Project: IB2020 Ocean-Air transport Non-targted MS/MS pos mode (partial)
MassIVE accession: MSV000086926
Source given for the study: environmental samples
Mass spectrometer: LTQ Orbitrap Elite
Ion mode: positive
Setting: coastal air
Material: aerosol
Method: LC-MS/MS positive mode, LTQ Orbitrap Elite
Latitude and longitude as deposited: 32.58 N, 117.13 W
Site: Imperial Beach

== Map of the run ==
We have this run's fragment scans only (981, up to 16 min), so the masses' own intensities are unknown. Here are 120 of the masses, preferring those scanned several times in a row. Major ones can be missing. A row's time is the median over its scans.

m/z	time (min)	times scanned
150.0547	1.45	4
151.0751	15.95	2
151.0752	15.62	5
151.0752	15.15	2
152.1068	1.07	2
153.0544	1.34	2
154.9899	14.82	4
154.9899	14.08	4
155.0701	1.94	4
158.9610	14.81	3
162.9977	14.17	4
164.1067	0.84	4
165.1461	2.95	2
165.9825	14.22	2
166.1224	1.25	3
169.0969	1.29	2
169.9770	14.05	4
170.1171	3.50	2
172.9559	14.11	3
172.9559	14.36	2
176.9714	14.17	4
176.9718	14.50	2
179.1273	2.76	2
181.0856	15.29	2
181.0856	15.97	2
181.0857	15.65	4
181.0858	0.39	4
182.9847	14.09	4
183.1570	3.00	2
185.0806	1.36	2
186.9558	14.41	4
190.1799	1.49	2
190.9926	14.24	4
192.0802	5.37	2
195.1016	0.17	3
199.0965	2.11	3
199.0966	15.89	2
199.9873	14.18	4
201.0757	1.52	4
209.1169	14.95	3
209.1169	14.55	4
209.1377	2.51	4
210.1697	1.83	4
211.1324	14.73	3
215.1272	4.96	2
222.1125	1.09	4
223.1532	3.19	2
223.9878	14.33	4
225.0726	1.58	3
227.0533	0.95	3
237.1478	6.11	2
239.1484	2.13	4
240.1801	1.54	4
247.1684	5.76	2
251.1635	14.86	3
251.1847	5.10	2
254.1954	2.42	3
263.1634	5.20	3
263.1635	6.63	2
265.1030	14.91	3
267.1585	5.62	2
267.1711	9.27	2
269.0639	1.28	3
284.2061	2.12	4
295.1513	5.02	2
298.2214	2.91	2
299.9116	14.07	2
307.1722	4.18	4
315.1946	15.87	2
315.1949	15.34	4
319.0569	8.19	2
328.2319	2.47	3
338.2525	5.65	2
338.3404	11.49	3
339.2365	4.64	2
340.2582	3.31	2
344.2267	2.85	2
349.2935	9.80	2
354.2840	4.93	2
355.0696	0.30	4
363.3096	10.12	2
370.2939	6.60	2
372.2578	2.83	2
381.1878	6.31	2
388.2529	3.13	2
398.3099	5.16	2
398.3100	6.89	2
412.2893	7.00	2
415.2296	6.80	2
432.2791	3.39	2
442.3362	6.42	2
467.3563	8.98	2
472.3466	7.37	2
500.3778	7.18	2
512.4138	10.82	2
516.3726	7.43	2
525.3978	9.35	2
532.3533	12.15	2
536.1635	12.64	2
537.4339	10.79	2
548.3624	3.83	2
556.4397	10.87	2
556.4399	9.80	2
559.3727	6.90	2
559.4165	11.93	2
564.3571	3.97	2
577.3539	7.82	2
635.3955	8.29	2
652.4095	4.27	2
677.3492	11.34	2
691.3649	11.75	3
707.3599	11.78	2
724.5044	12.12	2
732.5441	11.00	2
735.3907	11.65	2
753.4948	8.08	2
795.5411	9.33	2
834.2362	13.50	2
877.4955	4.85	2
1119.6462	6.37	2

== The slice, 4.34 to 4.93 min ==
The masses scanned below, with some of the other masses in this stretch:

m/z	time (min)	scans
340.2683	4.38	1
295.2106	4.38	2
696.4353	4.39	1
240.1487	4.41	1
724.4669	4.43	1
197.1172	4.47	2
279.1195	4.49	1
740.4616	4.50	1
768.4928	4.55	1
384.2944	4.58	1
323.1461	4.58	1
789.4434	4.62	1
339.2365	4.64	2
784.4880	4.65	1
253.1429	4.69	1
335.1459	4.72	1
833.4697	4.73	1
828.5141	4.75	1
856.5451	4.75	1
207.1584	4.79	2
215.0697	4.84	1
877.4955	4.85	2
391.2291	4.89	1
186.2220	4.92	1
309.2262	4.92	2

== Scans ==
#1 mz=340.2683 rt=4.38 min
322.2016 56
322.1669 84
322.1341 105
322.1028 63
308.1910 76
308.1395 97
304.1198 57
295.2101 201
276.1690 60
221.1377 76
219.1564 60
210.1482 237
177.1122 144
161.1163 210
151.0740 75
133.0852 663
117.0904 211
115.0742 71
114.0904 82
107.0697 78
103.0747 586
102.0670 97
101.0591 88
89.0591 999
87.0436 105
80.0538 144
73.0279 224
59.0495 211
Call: Tentative composition C16H38NO6+.

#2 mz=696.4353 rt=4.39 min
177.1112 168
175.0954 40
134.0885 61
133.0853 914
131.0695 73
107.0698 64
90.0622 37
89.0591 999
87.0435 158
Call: Likely HO-PEG15-OH, OCCOCCOCCOCCOCCOCCOCCOCCOCCOCCOCCOCCOCCOCCOCCO (C30H62O16, [M+NH4]+).
Structure candidates for C30H62O16 [M+NH4]+, most likely first:
- HO-PEG15-OH, OCCOCCOCCOCCOCCOCCOCCOCCOCCOCCOCCOCCOCCOCCOCCO, p=0.89
- other, p=0.11

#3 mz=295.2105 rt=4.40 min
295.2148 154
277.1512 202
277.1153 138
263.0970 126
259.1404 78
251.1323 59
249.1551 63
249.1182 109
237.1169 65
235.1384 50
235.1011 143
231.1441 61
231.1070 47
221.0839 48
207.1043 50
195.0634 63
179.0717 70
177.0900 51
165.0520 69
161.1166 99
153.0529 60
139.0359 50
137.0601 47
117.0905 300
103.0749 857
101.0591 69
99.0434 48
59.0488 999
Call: Likely formula C14H30O6 ([M+H]+, ion C14H31O6+). Likely class: Organooxygen compounds. This scan alone may not settle the call.

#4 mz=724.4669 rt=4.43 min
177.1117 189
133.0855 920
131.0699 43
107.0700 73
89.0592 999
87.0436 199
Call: Tentative composition C32H70NO16+.
Structure candidates for C32H66O16 [M+NH4]+, most likely first:
- OCCOCCOCCOCCOCCOCCOCCOCCCCOCCOCCOCCOCCOCCOCCOCCO (in silico), p=0.11
- CCOCCOCCOCCOCCOCCOCCOCCOCCOCCOCCOCCOCCOCCOCCOCCO, p=0.04
- other, p=0.85

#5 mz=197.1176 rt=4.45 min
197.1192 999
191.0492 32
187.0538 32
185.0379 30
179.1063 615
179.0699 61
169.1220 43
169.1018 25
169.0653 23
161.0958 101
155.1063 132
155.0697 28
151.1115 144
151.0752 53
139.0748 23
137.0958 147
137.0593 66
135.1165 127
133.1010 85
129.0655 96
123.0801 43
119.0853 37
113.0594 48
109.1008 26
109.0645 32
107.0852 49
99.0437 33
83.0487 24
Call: Precursor loses H2O to 179.1063, C2H2O to 155.1063, CH2O2 to 151.1115, C2H4O2 to 137.0958. By mass alone: 155.1063 C9H15O2+, 151.1115 C10H15O+, 137.0958 C9H13O+, 135.1165 C10H15+, 133.1010 C10H13+.

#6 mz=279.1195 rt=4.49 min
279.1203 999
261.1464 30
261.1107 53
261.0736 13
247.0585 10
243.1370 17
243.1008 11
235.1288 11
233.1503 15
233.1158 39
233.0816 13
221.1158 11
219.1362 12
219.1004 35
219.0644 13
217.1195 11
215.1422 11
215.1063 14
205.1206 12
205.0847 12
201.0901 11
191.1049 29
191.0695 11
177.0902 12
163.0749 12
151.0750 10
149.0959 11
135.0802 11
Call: Precursor loses CO2 to 235.1288. By mass alone: 151.0750 C9H11O2+, 149.0959 C10H13O+, 135.0802 C9H11O+.

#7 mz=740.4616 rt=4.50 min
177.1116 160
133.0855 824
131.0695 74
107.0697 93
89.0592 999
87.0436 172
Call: Likely HO-PEG16-OH, OCCOCCOCCOCCOCCOCCOCCOCCOCCOCCOCCOCCOCCOCCOCCOCCO (C32H66O17, [M+NH4]+). Likely class: Organooxygen compounds.
Structure candidates for C32H66O17 [M+NH4]+, most likely first:
- HO-PEG16-OH, OCCOCCOCCOCCOCCOCCOCCOCCOCCOCCOCCOCCOCCOCCOCCOCCO, p=0.84
- other, p=0.16

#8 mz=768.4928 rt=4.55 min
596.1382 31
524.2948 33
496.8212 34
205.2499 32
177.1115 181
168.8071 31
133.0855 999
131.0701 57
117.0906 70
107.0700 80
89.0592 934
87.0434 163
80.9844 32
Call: Likely formula C34H70O17 ([M+NH4]+, ion C34H74NO17+).
Structure candidates for C34H70O17 [M+NH4]+, most likely first:
- CCC(CO)(COCCOCCOCCOCCOCCOCCOCCO)COCCOCCOCCOCCOCCOCCOCCO (in silico), p=0.07
- CCC(COCCOCCOCCOCCO)(COCCOCCOCCOCCOCCO)COCCOCCOCCOCCOCCO (in silico), p=0.04
- other, p=0.89

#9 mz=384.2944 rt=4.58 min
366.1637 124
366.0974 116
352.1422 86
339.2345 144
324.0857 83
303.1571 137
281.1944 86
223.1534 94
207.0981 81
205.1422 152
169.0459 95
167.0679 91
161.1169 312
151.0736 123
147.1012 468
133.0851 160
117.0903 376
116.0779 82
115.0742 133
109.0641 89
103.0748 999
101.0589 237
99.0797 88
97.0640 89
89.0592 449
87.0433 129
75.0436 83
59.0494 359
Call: By mass alone: 147.1012 C7H15O3+, 117.0903 C6H13O2+, 103.0748 C5H11O2+, 89.0592 C4H9O2+, 59.0494 C3H7O+. Possible markers: 89.0592 (polyethylene glycol unit).

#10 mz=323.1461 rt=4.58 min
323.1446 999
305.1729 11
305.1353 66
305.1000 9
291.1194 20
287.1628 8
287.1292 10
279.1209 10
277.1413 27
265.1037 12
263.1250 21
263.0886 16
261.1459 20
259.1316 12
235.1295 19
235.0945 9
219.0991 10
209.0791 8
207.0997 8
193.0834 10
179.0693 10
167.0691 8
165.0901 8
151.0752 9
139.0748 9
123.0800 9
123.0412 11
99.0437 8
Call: Tentative composition C15H24NaO6+. This scan alone may not settle the call.

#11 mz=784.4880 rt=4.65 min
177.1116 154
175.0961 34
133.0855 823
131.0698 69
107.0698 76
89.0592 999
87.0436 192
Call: Likely HO-PEG17-OH, OCCOCCOCCOCCOCCOCCOCCOCCOCCOCCOCCOCCOCCOCCOCCOCCOCCO (C34H70O18, [M+NH4]+). Likely class: Organooxygen compounds.
Structure candidates for C34H70O18 [M+NH4]+, most likely first:
- HO-PEG17-OH, OCCOCCOCCOCCOCCOCCOCCOCCOCCOCCOCCOCCOCCOCCOCCOCCOCCO, p=0.87
- other, p=0.13

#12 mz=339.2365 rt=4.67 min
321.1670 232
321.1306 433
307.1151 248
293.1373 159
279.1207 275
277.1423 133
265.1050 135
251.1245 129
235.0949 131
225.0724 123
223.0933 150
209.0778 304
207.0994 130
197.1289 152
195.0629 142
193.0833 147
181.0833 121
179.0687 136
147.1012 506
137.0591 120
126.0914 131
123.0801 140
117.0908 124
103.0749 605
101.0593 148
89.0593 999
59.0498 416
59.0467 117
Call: Assigned product ions: 147.1012 C7H15O3+, 123.0801 C8H11O+, 103.0749 C5H11O2+, 101.0593 C5H9O2+, 89.0593 C4H9O2+, 59.0498 C3H7O+. Likely formula C16H34O7 ([M+H]+, ion C16H35O7+).

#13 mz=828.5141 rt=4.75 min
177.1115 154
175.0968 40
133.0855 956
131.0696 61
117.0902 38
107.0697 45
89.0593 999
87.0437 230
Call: Fragments: 133.0855 C6H13O3+, 89.0593 C4H9O2+, 87.0437 C4H7O2+. Likely OCCOCCOCCOCCOCCOCCOCCOCCOCCOCCOCCOCCOCCOCCOCCOCCOCCOCCO (C36H74O19, [M+NH4]+). Likely class: Organooxygen compounds.
Structure candidates for C36H74O19 [M+NH4]+, most likely first:
- OCCOCCOCCOCCOCCOCCOCCOCCOCCOCCOCCOCCOCCOCCOCCOCCOCCOCCO, p=0.70
- other, p=0.30

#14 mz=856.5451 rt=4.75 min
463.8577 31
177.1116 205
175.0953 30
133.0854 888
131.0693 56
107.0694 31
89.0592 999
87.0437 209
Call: Tentative composition C38H82NO19+.
Structure candidates for C38H78O19 [M+NH4]+, most likely first:
- CCC(CO)(COCCOCCOCCOCCOCCOCCOCCOCCO)COCCOCCOCCOCCOCCOCCOCCOCCO (in silico), p=0.08
- OCCOCCOCCOCCOCCOCCOCCOCCOCCCCOCCOCCOCCOCCOCCOCCOCCOCCOCCO, p=0.04
- other, p=0.88

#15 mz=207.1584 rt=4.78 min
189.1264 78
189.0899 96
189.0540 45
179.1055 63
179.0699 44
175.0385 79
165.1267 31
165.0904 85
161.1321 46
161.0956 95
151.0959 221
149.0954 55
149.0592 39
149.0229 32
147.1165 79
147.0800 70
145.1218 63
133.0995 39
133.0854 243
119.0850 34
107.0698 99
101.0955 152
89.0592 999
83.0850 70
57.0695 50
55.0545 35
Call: [M+H]+ of C10H22O4; best candidate, uncertain: Triethylene glycol monobutyl ether, CCCCOCCOCCOCCO.
Structure candidates for C10H22O4 [M+H]+, most likely first:
- Triethylene glycol monobutyl ether, CCCCOCCOCCOCCO, p=0.64
- other, p=0.36

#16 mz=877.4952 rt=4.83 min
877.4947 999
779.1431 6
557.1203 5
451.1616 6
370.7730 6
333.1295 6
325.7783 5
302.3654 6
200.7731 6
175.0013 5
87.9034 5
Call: Tentative composition C38H78NaO20+. Another ion of the same compound would help confirm this.

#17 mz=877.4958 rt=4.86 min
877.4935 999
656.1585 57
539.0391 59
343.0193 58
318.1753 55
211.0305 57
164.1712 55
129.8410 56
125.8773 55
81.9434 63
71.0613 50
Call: Tentative composition C38H78NaO20+. Another ion of the same compound would help confirm this.

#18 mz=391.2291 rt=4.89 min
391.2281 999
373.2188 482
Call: Tentative composition C17H36NaO8+.

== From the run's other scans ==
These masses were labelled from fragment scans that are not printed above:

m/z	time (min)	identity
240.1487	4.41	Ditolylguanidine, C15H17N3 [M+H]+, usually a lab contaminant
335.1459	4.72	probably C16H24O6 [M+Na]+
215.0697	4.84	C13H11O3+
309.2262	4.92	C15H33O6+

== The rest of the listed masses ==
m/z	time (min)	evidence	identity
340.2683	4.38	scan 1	tentatively C16H38NO6+
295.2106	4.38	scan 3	probably C14H30O6 [M+H]+
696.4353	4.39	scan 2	likely HO-PEG15-OH, C30H62O16 [M+NH4]+, usually a lab contaminant
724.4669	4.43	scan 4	tentatively C32H70NO16+, in a PEG-type series, so probably a contaminant
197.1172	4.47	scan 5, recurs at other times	unlabelled (perhaps background, or a peak's tail)
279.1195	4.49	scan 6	unlabelled
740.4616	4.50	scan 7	likely HO-PEG16-OH, C32H66O17 [M+NH4]+, usually a lab contaminant
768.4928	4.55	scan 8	probably C34H70O17 [M+NH4]+, in a PEG-type series, so probably a contaminant
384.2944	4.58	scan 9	unlabelled
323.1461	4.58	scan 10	tentatively C15H24NaO6+
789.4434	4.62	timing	probably [M+Na]+ of the molecule that gives 784.4880 (likely HO-PEG17-OH), usually a lab contaminant
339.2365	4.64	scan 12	probably C16H34O7 [M+H]+
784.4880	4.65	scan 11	likely HO-PEG17-OH, C34H70O18 [M+NH4]+, usually a lab contaminant
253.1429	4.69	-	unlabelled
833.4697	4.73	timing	probably [M+Na]+ of the molecule that gives 828.5141 (C36H74O19), usually a lab contaminant
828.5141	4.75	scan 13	likely OCCOCCOCCOCCOCCOCCOCCOCCOCCOCCOCCOCCOCCOCCOCCOCCOCCOCCO, C36H74O19 [M+NH4]+, usually a lab contaminant
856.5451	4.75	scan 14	tentatively C38H82NO19+
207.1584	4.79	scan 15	tentatively Triethylene glycol monobutyl ether, C10H22O4 [M+H]+, usually a lab contaminant
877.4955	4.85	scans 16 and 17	tentatively C38H78NaO20+
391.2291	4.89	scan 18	tentatively C17H36NaO8+
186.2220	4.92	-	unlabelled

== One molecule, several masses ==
- At 4.65 min, 2 masses probably come from one molecule, likely HO-PEG17-OH (C34H70O18), usually a lab contaminant: 784.4880 [M+NH4]+ and 789.4434 [M+Na]+.
- At 4.75 min, 2 masses probably come from one molecule, likely OCCOCCOCCOCCOCCOCCOCCOCCOCCOCCOCCOCCOCCOCCOCCOCCOCCOCCO (C36H74O19), usually a lab contaminant: 828.5141 [M+NH4]+ and 833.4697 [M+Na]+.